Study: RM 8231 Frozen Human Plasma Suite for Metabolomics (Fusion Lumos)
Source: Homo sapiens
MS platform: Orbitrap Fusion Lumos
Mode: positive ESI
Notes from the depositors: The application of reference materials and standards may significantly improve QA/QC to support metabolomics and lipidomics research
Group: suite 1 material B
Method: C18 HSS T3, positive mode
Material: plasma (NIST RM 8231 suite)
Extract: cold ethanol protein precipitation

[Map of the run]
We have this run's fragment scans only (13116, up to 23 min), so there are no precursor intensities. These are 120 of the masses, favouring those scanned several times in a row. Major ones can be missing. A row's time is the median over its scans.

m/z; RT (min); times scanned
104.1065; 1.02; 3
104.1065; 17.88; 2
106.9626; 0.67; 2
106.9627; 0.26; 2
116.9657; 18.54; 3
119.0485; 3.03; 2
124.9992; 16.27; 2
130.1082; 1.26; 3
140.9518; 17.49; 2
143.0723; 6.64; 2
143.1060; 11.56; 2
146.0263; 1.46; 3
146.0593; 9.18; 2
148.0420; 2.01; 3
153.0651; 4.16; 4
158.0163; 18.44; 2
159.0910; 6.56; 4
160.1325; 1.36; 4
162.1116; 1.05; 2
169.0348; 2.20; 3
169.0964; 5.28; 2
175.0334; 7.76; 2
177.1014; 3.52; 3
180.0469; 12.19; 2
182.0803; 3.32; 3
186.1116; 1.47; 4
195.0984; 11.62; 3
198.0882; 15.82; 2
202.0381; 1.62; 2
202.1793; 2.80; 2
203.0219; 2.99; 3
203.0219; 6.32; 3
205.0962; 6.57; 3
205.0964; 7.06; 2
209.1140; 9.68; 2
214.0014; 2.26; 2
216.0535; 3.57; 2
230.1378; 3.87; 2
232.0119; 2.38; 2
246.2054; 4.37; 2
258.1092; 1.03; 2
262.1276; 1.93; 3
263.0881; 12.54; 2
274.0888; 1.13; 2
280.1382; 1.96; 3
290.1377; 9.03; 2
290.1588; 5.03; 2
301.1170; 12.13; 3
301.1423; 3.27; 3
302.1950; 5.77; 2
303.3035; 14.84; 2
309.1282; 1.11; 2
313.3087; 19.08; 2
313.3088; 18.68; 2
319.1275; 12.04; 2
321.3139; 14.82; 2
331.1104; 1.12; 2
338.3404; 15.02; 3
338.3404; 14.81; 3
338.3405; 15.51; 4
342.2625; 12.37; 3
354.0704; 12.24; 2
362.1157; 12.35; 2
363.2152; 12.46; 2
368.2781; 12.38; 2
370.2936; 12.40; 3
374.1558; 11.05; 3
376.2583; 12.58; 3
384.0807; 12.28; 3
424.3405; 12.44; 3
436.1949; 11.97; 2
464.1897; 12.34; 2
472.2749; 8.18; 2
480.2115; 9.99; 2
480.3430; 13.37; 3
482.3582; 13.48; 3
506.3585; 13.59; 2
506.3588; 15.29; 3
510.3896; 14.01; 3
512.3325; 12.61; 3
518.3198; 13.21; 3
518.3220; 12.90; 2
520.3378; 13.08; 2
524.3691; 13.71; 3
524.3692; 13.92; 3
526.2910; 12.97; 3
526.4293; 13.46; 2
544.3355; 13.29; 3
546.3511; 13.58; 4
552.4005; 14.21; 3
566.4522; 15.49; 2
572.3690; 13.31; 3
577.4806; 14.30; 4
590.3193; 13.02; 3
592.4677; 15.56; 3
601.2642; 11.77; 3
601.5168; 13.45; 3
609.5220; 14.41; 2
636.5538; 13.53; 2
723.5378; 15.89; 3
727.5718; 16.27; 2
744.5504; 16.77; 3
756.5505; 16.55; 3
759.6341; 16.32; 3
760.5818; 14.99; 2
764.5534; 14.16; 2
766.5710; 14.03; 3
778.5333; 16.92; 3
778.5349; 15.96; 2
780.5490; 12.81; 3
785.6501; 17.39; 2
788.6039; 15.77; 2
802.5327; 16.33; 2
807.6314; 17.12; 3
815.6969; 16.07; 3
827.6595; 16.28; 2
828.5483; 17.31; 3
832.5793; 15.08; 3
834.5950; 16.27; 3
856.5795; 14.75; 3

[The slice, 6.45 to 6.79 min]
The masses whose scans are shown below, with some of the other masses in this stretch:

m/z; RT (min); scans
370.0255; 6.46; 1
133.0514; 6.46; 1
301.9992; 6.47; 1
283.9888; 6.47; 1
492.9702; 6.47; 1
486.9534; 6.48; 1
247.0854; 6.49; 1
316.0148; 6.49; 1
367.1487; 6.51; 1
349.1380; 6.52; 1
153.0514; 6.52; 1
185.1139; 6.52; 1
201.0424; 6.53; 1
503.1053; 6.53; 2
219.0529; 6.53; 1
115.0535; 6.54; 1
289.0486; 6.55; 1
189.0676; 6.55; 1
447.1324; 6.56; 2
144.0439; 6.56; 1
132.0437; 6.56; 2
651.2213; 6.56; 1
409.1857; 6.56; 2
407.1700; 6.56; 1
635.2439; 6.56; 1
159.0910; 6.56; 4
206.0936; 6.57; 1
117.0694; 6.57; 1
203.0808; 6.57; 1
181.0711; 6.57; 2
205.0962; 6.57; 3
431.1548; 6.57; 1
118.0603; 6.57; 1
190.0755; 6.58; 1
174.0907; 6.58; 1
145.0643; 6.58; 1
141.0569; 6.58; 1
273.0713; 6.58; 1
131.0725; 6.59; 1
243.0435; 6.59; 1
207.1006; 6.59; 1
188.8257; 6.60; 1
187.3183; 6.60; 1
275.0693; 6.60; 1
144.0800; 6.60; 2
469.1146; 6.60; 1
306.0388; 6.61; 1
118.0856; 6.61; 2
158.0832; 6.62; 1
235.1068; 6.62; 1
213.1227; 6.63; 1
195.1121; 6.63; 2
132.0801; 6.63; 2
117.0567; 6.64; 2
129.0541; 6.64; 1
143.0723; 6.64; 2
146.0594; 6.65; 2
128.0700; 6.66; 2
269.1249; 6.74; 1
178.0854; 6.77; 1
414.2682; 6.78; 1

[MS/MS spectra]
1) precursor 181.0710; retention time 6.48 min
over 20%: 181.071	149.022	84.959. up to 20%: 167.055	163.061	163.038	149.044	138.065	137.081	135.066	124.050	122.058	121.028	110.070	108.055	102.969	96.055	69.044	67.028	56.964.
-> Mass differences fit HNCO to 138.065, CO2 to 137.081. Composition C7H9N4O2+; not identified further. A better scan would help confirm this.

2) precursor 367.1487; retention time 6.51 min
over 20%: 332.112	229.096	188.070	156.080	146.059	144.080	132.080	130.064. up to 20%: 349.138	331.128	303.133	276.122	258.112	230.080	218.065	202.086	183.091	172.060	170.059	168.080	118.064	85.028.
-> [M+H]+ of C17H22N2O7, probably 1-beta-D-Glucopyranosyl-L-tryptophan, NC(Cc1cn(C2OC(CO)C(O)C(O)C2O)c2ccccc12)C(=O)O. Class: Nucleoside and nucleotide analogues.
Structure candidates for C17H22N2O7 [M+H]+, most likely first:
  70% 1-beta-D-Glucopyranosyl-L-tryptophan, NC(Cc1cn(C2OC(CO)C(O)C(O)C2O)c2ccccc12)C(=O)O
  9% Tryptophan 2-C-mannoside, NC(Cc1c(C2OC(CO)C(O)C(O)C2O)[nH]c2ccccc12)C(=O)O
  21% not listed

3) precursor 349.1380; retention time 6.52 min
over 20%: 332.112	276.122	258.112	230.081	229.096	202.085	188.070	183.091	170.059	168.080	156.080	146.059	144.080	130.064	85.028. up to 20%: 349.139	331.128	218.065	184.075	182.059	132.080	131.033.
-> Elutes with scan 2, and the two masses fit one molecule, C17H22N2O7, as [M+H]+ there and [M+H-H2O]+ here. That would make the ion C17H21N2O6+.

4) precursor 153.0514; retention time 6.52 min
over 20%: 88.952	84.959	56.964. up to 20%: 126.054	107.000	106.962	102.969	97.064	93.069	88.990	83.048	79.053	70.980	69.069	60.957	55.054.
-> Tentative composition C6H10NaO3+. Much of the strong signal is not assigned to this ion.

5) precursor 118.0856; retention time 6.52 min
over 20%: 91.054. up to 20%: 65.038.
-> Composition C5H12NO2+; not identified further.

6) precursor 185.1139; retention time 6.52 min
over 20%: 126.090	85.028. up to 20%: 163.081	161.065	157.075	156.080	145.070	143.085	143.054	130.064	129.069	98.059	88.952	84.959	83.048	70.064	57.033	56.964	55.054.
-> By mass alone: 126.090 C7H12NO+.

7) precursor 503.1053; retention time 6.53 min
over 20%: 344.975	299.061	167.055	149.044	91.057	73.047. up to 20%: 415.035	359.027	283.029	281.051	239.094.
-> By mass alone: 167.055 C6H7N4O2+, 149.044 C6H5N4O+.

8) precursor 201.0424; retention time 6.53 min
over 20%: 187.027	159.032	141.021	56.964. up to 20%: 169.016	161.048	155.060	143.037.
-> Probably not a sample metabolite as such: calcium adduct ion, CaC7H13O4+.

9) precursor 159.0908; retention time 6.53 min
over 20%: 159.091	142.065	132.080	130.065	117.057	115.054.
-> Composition C10H11N2+; not identified further.

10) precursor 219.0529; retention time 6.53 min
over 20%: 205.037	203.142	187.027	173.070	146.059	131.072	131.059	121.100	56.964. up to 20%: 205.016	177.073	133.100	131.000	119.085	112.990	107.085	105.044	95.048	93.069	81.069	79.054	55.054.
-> Mass differences fit CH4O to 187.027. By mass alone: 131.059 C8H7N2+, 95.048 C6H7O+, 81.069 C6H9+, 79.054 C6H7+, 55.054 C4H7+.

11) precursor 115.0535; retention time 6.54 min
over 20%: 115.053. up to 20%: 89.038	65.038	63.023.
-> Composition C9H7+; not identified further. Possibly formed in the source.

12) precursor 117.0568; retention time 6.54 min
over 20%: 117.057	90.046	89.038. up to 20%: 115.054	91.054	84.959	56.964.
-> Mass differences fit HCN to 90.046. By mass alone: 89.038 C7H5+.

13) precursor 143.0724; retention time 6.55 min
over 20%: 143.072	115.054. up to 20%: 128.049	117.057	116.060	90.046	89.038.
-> Mass differences fit HCN to 116.060. By mass alone: 128.049 C9H6N+, 115.054 C9H7+, 89.038 C7H5+.

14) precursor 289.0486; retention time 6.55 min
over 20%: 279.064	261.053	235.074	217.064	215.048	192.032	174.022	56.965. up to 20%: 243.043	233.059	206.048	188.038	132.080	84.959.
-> Mass differences fit CO to 261.053, CH2O2 to 243.043, C2H2O3 to 215.048.

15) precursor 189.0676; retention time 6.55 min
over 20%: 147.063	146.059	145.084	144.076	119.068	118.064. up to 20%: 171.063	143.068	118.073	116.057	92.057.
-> Not annotated.

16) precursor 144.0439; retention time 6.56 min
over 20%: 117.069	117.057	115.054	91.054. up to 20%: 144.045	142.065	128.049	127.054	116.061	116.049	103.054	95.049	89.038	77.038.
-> Mass differences fit CO to 116.049. Composition C9H6NO+; not identified further. Another ion of the same compound would help confirm this.

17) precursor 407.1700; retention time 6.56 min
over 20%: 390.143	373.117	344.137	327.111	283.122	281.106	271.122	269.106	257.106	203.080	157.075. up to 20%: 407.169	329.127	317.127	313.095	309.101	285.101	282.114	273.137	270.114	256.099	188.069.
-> Mass differences fit NH3 to 390.143. C22H23N4O4+; most likely C22H22N4O4 as [M+H]+. No structure assigned.
Structure candidates for C22H22N4O4 [M+H]+, most likely first:
  48% NC(Cc1c(-c2[nH]c3ccccc3c2CC(N)C(=O)O)[nH]c2ccccc12)C(=O)O
  8% CC(N)(C(=O)O)c1c(-n2cc(CC(N)C(=O)O)c3ccccc32)[nH]c2ccccc12
  44% not listed

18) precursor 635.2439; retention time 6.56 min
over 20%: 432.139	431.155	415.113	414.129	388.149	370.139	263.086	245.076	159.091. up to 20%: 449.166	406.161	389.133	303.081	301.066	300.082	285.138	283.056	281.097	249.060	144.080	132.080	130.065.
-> By mass alone: 159.091 C10H11N2+, 144.080 C10H10N+, 132.080 C9H10N+, 130.065 C9H8N+.

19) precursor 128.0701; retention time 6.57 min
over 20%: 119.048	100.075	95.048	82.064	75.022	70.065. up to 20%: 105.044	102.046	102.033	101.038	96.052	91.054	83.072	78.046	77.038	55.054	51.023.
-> Mass differences fit CO to 100.075, CH2O2 to 82.064. By mass alone: 100.075 C5H10NO+, 95.048 C6H7O+, 82.064 C5H8N+, 70.065 C4H8N+, 55.054 C4H7+. Candidate ion formulas, none certain: C6H10NO2+, score 0.87. The first would be C6H9NO2 as [M+H]+.

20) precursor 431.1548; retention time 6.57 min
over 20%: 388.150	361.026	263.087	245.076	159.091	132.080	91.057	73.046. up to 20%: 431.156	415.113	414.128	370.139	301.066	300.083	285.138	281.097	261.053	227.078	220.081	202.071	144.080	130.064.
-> By mass alone: 159.091 C10H11N2+, 144.080 C10H10N+, 132.080 C9H10N+, 130.064 C9H8N+. Candidate ion formulas, none certain: C21H27N4O2S2+, score 0.23.

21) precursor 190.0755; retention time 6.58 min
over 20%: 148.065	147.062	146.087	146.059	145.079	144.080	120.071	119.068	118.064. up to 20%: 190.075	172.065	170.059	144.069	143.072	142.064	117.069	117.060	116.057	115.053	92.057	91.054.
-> Mass differences fit H2O to 172.065, C2H2O to 148.065. By mass alone: 115.053 C9H7+.

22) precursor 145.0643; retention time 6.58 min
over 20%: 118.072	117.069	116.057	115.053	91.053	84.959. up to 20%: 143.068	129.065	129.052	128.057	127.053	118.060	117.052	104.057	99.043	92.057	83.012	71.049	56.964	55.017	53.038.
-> Mass differences fit CO to 117.069, CH2O to 115.053. Composition C10H9O+; not identified further.

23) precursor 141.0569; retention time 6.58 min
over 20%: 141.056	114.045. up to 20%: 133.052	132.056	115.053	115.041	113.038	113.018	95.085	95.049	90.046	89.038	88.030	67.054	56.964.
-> Mass differences fit HCN to 114.045. By mass alone: 113.038 C9H5+.

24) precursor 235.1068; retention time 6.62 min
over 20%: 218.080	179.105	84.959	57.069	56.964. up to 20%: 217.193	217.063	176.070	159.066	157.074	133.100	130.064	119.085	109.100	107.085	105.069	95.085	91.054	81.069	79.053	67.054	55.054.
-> Composition C12H15N2O3+; not identified further.
Structure candidates for C12H14N2O3 [M+H]+, most likely first:
  15% 5-Methoxytryptophan, COc1ccc2[nH]cc(CC(N)C(=O)O)c2c1
  85% not listed

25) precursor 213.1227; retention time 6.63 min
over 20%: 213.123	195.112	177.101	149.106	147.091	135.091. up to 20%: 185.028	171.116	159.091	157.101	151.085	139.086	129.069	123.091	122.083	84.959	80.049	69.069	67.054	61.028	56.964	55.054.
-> Composition C10H17N2O3+; not identified further. Class: Diazines.

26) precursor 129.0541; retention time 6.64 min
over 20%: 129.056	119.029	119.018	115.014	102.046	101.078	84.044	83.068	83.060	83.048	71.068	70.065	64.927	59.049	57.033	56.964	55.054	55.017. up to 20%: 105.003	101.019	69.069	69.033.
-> Mass differences fit CH2O2 to 83.048, C2H4O2 to 69.033, C2H2O3 to 55.054. By mass alone: 84.044 C4H6NO+, 83.048 C5H7O+, 57.033 C3H5O+, 55.054 C4H7+, 55.017 C3H3O+.

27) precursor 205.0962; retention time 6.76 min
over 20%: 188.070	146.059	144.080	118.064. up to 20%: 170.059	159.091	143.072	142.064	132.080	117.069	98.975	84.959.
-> Tryptophan, C11H12N2O2, [M+H]+, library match (level 2). SMILES NC(Cc1c[nH]c2ccccc12)C(=O)O. Compound class: Organoheterocyclic compounds > Indoles and derivatives.

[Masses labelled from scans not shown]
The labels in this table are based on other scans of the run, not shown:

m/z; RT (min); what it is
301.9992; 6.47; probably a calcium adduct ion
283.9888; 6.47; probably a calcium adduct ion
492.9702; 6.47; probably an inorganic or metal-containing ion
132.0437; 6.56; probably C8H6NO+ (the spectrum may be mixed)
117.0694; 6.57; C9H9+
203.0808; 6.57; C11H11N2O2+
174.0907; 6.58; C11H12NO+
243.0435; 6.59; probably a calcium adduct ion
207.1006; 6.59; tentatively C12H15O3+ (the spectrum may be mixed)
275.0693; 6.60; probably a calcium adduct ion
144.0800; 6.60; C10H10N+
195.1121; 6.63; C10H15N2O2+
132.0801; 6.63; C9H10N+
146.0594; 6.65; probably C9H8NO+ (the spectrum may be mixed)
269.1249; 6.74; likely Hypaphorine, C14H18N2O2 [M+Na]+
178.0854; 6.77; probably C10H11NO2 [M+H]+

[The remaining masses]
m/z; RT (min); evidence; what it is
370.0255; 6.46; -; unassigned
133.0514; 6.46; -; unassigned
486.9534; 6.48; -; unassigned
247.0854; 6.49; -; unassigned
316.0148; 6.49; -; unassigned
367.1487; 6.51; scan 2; likely 1-beta-D-Glucopyranosyl-L-tryptophan, C17H22N2O7 [M+H]+
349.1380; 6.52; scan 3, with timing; probably [M+H-H2O]+ of the molecule that gives 367.1487 (likely 1-beta-D-Glucopyranosyl-L-tryptophan)
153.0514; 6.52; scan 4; tentatively C6H10NaO3+ (the spectrum may be mixed)
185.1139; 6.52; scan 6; unassigned
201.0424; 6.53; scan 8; probably a calcium adduct ion
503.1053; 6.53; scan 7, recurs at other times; unassigned (perhaps background, or a peak's tail)
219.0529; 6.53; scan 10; unassigned
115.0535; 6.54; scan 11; C9H7+
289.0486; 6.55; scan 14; unassigned
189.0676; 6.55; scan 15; unassigned
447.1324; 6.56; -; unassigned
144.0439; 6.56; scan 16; probably C9H6NO+
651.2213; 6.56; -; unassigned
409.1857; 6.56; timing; probably [2M+H]+ of the molecule that gives 205.0962 (putatively Tryptophan)
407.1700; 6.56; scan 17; probably C22H22N4O4 [M+H]+
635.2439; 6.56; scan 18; unassigned
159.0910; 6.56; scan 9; C10H11N2+
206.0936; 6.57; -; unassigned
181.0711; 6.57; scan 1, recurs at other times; probably C7H9N4O2+ (perhaps background, or a peak's tail)
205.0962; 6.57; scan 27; putatively Tryptophan, C11H12N2O2 [M+H]+
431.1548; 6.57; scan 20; unassigned
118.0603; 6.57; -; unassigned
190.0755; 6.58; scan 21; unassigned
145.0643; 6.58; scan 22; probably C10H9O+
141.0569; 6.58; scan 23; unassigned
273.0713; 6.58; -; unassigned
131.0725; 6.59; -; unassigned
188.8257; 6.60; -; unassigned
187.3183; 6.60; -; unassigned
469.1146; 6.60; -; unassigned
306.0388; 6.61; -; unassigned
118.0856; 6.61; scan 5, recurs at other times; probably C5H12NO2+ (perhaps background, or a peak's tail)
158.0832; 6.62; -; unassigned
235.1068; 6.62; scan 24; C12H15N2O3+
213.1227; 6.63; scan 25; C10H17N2O3+
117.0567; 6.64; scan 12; unassigned
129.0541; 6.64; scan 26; unassigned
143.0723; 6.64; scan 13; unassigned
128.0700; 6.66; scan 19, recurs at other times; unassigned (perhaps background, or a peak's tail)
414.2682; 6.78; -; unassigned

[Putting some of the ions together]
- At 6.51 min, 2 masses probably come from one molecule, likely 1-beta-D-Glucopyranosyl-L-tryptophan (C17H22N2O7): 367.1487 [M+H]+ and 349.1380 [M+H-H2O]+.
- At 6.57 min, 2 masses probably come from one molecule, putatively Tryptophan (C11H12N2O2): 205.0962 [M+H]+ and 409.1857 [2M+H]+.